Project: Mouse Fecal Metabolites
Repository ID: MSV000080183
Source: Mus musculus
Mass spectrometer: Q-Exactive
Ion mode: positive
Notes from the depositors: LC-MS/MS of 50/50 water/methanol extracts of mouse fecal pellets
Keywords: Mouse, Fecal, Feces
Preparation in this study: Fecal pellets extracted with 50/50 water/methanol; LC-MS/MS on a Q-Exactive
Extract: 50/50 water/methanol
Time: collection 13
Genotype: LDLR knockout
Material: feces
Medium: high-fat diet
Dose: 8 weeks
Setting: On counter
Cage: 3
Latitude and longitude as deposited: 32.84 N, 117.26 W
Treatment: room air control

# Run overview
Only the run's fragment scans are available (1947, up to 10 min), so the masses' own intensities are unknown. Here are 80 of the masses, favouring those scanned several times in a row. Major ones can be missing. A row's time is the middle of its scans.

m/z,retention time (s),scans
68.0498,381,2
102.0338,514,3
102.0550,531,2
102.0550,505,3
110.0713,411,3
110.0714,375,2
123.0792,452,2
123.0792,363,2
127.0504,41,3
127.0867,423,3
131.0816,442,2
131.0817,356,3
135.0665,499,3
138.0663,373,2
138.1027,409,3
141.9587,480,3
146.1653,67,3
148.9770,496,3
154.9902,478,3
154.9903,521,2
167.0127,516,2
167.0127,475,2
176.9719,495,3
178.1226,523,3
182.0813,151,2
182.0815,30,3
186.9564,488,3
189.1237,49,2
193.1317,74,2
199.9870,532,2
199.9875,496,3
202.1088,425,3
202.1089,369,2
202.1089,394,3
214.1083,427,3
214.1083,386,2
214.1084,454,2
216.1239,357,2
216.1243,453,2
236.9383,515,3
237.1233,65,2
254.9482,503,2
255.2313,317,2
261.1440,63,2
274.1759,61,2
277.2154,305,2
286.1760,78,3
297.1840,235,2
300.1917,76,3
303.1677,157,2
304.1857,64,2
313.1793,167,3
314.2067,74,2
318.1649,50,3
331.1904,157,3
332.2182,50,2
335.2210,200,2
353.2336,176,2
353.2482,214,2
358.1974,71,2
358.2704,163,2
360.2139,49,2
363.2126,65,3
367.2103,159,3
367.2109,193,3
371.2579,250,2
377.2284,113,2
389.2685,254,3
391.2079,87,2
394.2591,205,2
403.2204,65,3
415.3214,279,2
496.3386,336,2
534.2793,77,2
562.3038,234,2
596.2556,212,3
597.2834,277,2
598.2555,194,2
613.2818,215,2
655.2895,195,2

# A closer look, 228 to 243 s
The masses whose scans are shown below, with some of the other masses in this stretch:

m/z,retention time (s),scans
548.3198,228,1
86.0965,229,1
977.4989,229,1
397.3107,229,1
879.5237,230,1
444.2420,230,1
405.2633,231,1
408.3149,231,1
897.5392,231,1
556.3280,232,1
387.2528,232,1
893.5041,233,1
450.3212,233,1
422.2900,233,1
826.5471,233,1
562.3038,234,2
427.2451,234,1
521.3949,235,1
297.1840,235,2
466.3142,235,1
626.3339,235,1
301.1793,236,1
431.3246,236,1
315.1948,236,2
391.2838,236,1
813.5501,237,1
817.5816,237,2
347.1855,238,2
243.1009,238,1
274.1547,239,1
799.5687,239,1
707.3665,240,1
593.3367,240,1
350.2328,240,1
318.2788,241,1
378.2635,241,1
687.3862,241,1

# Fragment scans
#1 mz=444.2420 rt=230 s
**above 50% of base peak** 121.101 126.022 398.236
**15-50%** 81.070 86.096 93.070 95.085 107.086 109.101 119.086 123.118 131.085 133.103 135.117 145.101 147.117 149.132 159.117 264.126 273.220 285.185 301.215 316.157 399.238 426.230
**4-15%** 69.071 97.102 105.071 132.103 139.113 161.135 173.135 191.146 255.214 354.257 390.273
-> Losses from the precursor: H2O to 426.230, CH2O2 to 398.236. Fragments: 398.236 C21H36NO4S+, 126.022 C2H8NO3S+, 121.101 C9H13+, 109.101 C8H13+. Ion C22H38NO6S+, likely [M+H]+ of C22H37NO6S; structure open. (p = 0.85)

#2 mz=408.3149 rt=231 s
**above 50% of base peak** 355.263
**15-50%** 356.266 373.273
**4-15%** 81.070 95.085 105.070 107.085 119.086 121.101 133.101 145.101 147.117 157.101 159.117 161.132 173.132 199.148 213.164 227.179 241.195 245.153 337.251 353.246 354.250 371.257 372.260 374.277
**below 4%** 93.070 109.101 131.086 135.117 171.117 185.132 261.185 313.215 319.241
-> Small ions: 159.117 C12H15+, 145.101 C11H13+, 107.085 C8H11+, 95.085 C7H11+, 81.070 C6H9+. Formula: undetermined. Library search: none.

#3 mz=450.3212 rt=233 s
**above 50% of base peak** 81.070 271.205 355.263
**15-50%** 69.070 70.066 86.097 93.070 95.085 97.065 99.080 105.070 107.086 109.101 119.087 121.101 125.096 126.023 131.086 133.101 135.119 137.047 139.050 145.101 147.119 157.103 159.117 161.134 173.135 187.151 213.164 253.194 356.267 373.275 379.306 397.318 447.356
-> Best ion formula, uncertain: C26H44NO5+. (p = 0.50)

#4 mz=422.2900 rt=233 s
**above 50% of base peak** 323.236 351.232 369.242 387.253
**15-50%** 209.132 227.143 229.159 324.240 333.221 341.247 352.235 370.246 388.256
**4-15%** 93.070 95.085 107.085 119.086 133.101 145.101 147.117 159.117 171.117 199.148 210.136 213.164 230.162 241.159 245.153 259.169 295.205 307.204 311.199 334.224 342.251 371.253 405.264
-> Losses from the precursor: NH3 to 405.264, H2O + NH3 to 387.253. Fragments: 369.242 C24H33O3+, 351.232 C24H31O2+. Tentatively 3a-7,12-diketo-cholanic-acid, CC(CCC(=O)O)C1CCC2C3C(=O)CC4CC(O)CCC4(C)C3CC(=O)C12C or a related isomer (C24H36O5, [M+NH4]+). (p = 0.65).
Ranked candidates for C24H36O5 [M+NH4]+: 3a-7,12-diketo-cholanic-acid, CC(CCC(=O)O)C1CCC2C3C(=O)CC4CC(O)CCC4(C)C3CC(=O)C12C (34%) | 3alpha-Hydroxy-1,7-dioxo-5beta-cholan-24-oic Acid, CC(CCC(=O)O)C1CCC2C3C(=O)CC4CC(O)CC(=O)C4(C)C3CCC12C (5%) | CC(CCC(=O)O)C1CCC2C3CC(=O)C4CC(=O)CCC4(C)C3CC(O)C12C (3%) | something else (58%)

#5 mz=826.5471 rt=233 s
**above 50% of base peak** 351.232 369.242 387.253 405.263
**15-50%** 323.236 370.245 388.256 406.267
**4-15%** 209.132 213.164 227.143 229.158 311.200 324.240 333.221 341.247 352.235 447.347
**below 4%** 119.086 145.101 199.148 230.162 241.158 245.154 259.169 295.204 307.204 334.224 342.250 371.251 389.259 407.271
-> Comes out with scan 4, and the two masses fit one molecule, C24H36O5, as [M+NH4]+ there and [2M+NH4]+ here. That would make the ion C48H76NO10+.

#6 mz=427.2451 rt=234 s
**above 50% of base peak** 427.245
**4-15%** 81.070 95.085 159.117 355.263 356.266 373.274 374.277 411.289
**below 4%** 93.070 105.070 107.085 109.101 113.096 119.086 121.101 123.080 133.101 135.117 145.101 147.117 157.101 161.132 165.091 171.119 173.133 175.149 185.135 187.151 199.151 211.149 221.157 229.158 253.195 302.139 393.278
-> Comes out with scan 4, and the two masses fit one molecule, C24H36O5, as [M+NH4]+ there and [M+Na]+ here. Without that clue: Small ions: 159.117 C12H15+, 147.117 C11H15+, 145.101 C11H13+, 95.085 C7H11+, 81.070 C6H9+. Formula: undetermined. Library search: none.

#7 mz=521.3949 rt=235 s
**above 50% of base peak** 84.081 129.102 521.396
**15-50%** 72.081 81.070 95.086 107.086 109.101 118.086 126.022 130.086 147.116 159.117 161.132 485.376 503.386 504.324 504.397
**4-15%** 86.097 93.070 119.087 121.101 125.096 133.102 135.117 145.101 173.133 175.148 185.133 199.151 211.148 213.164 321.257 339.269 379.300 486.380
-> Losses from the precursor: H2O to 503.386, 2 H2O to 485.376. Fragments: 147.116 C11H15+, 129.102 C6H13N2O+, 84.081 C5H10N+. Likely Lys-CDCA, CC(CCC(=O)NC(CCCCN)C(=O)O)C1CCC2C3C(O)CC4CC(O)CCC4(C)C3CCC12C or a close isomer (C30H52N2O5, [M+H]+). (p = 0.81)

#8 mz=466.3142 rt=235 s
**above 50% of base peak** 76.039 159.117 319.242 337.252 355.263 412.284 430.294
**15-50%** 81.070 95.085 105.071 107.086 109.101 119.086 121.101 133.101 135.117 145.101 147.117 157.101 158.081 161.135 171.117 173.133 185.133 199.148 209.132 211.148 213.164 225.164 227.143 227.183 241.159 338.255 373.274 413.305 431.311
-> Losses from the precursor: 2 H2O to 430.294, 3 H2O to 412.284. Peaks explained: 430.294 C26H40NO4+, 412.284 C26H38NO3+, 355.263 C24H35O2+, 337.252 C24H33O+. Tentatively glycohyocholic acid, CC(CCC(=O)NCC(=O)O)C1CCC2C3C(O)C(O)C4CC(O)CCC4(C)C3CCC12C (C26H43NO6, [M+H]+). (p = 0.66).
Ranked candidates for C26H43NO6 [M+H]+: glycohyocholic acid, CC(CCC(=O)NCC(=O)O)C1CCC2C3C(O)C(O)C4CC(O)CCC4(C)C3CCC12C (66%) | something else (34%)

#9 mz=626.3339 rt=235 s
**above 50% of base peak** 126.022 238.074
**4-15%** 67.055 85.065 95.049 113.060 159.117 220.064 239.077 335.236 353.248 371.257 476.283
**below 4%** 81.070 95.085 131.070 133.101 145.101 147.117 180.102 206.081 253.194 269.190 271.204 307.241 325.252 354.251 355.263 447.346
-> Best ion formula, uncertain: C30H53NNaO9S+. This ion alone may not settle the call. (p = 0.52)

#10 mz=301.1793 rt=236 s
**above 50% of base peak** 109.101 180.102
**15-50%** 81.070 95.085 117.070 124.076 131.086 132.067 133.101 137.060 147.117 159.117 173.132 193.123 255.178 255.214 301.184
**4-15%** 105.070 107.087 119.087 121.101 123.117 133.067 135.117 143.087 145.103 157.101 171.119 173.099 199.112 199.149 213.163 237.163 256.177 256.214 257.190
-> Best ion formula, uncertain: C19H25O3+. This ion alone may not settle the call. (p = 0.71)

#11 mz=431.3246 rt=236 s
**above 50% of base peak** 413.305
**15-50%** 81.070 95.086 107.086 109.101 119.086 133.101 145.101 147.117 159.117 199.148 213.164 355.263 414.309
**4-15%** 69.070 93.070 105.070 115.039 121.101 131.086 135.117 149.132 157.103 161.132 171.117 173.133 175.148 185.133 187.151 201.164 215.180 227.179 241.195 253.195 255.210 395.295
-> Best ion formula, uncertain: C26H43N2O3+. This ion alone may not settle the call. (p = 0.64)

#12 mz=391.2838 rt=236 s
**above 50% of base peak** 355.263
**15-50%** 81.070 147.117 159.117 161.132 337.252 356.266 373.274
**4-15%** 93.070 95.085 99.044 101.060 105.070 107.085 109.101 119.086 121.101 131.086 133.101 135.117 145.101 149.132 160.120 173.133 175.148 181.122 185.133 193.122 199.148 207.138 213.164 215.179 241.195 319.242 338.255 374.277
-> Losses from the precursor: H2O to 373.274, 2 H2O to 355.263, 3 H2O to 337.252. Fragment formulas: 373.274 C24H37O3+, 355.263 C24H35O2+, 159.117 C12H15+. Likely cholic acid, CC(CCC(=O)O)C1CCC2C3C(O)CC4CC(O)CCC4(C)C3CC(O)C12C or a close isomer (C24H40O5, [M+H-H2O]+). (p = 0.74).
Ranked candidates: cholic acid, CC(CCC(=O)O)C1CCC2C3C(O)CC4CC(O)CCC4(C)C3CC(O)C12C as [M+H-H2O]+ (35%) | CC(CCC(=O)O)C1CCC2C3CCC4CC(O)CCC4(C)C34OC4CC12C as [M+H]+ (4%) | 3beta-Hydroxy-11-oxo-5beta-cholan-24-oic Acid, CC(CCC(=O)O)C1CCC2C3CCC4CC(O)CCC4(C)C3C(=O)CC12C as [M+H]+ (4%) | CC(CCC(=O)O)C1CCC2C3C(O)CC4CC(O)CCC4(C)C3C(O)CC12C as [M+H-H2O]+ (4%) | 3alpha,12alpha,15alpha-Trihydroxy-5beta-cholan-24-oic Acid, CC(CCC(=O)O)C1CC(O)C2C3CCC4CC(O)CCC4(C)C3CC(O)C12C as [M+H-H2O]+ (4%) | something else (49%)

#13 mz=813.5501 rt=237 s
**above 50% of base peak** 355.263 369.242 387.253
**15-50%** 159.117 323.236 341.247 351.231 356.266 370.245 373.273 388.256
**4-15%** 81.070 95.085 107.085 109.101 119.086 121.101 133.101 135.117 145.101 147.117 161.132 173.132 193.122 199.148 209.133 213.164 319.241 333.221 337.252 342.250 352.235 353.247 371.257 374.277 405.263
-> Peaks explained: 387.253 C24H35O4+, 373.273 C24H37O3+, 369.242 C24H33O3+, 355.263 C24H35O2+, 351.231 C24H31O2+, 159.117 C12H15+. Best ion formula, uncertain: C48H77O10+. (p = 0.79)

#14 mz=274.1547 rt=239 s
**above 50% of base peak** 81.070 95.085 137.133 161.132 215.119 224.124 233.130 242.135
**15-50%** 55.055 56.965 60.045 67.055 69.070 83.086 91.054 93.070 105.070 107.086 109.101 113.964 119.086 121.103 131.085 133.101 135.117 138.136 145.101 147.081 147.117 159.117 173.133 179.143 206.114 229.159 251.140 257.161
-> Small ions: 161.132 C12H17+, 137.133 C10H17+, 119.086 C9H11+, 95.085 C7H11+, 81.070 C6H9+. Formula: undetermined. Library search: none.

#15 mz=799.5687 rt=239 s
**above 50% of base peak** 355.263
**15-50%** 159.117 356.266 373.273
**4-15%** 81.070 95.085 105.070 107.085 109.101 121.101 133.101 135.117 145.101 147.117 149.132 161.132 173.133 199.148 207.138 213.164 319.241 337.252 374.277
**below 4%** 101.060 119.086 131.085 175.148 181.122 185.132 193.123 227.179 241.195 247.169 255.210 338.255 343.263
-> Best ion formula, uncertain: C48H79O9+. This ion alone may not settle the call. (p = 0.63)

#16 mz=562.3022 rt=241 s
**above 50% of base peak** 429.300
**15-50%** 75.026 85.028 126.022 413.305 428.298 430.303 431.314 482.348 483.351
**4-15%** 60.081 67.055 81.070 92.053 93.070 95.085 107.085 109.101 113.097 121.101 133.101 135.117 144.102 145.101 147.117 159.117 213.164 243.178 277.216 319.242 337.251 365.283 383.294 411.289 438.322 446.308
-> Losses from the precursor: SO3 to 482.348. Best ion formula, uncertain: C27H48NO9S+. This scan alone may not settle the call. (p = 0.80)

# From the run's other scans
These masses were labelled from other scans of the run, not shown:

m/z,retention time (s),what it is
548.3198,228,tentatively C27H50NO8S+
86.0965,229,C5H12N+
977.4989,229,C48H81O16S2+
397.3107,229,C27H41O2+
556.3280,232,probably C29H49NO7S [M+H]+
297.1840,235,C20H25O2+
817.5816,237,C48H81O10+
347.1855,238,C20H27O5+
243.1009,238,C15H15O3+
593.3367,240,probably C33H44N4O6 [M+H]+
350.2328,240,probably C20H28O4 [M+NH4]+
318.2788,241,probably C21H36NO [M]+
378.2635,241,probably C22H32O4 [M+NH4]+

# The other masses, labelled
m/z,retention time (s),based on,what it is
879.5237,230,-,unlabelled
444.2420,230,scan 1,probably C22H37NO6S [M+H]+
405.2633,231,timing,"probably [M+H]+ of the molecule that gives 422.2900 (tentatively 3a-7,12-diketo-cholanic-acid or an isomer)"
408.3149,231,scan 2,unlabelled
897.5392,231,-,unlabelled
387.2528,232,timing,"probably [M+H-H2O]+ of the molecule that gives 422.2900 (tentatively 3a-7,12-diketo-cholanic-acid or an isomer)"
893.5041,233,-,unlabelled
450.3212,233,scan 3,tentatively C26H44NO5+
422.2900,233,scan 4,"tentatively 3a-7,12-diketo-cholanic-acid or an isomer, C24H36O5 [M+NH4]+"
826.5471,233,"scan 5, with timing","probably [2M+NH4]+ of the molecule that gives 422.2900 (tentatively 3a-7,12-diketo-cholanic-acid or an isomer)"
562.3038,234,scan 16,tentatively C27H48NO9S+
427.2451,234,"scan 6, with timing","probably [M+Na]+ of the molecule that gives 422.2900 (tentatively 3a-7,12-diketo-cholanic-acid or an isomer)"
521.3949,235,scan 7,"likely Lys-CDCA or an isomer, C30H52N2O5 [M+H]+"
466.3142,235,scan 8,"tentatively glycohyocholic acid, C26H43NO6 [M+H]+"
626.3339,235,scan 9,tentatively C30H53NNaO9S+
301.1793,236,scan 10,tentatively C19H25O3+
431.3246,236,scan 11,tentatively C26H43N2O3+
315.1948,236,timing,probably [M+H-H2O]+ of the molecule that gives 350.2328 (C20H28O4)
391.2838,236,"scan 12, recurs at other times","likely cholic acid or an isomer, C24H40O5 [M+H-H2O]+ (perhaps background, or a peak's tail)"
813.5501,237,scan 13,tentatively C48H77O10+
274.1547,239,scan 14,unlabelled
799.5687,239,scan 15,tentatively C48H79O9+
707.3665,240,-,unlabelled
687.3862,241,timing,probably [2M+Na]+ of the molecule that gives 350.2328 (C20H28O4)

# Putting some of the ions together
- At 233 s, 5 masses probably come from one molecule, tentatively 3a-7,12-diketo-cholanic-acid or an isomer (C24H36O5): 422.2900 [M+NH4]+, 405.2633 [M+H]+, 427.2451 [M+Na]+, 387.2528 [M+H-H2O]+ and 826.5471 [2M+NH4]+.
- At 240 s, 3 masses probably come from one molecule, C20H28O4: 350.2328 [M+NH4]+, 315.1948 [M+H-H2O]+ and 687.3862 [2M+Na]+.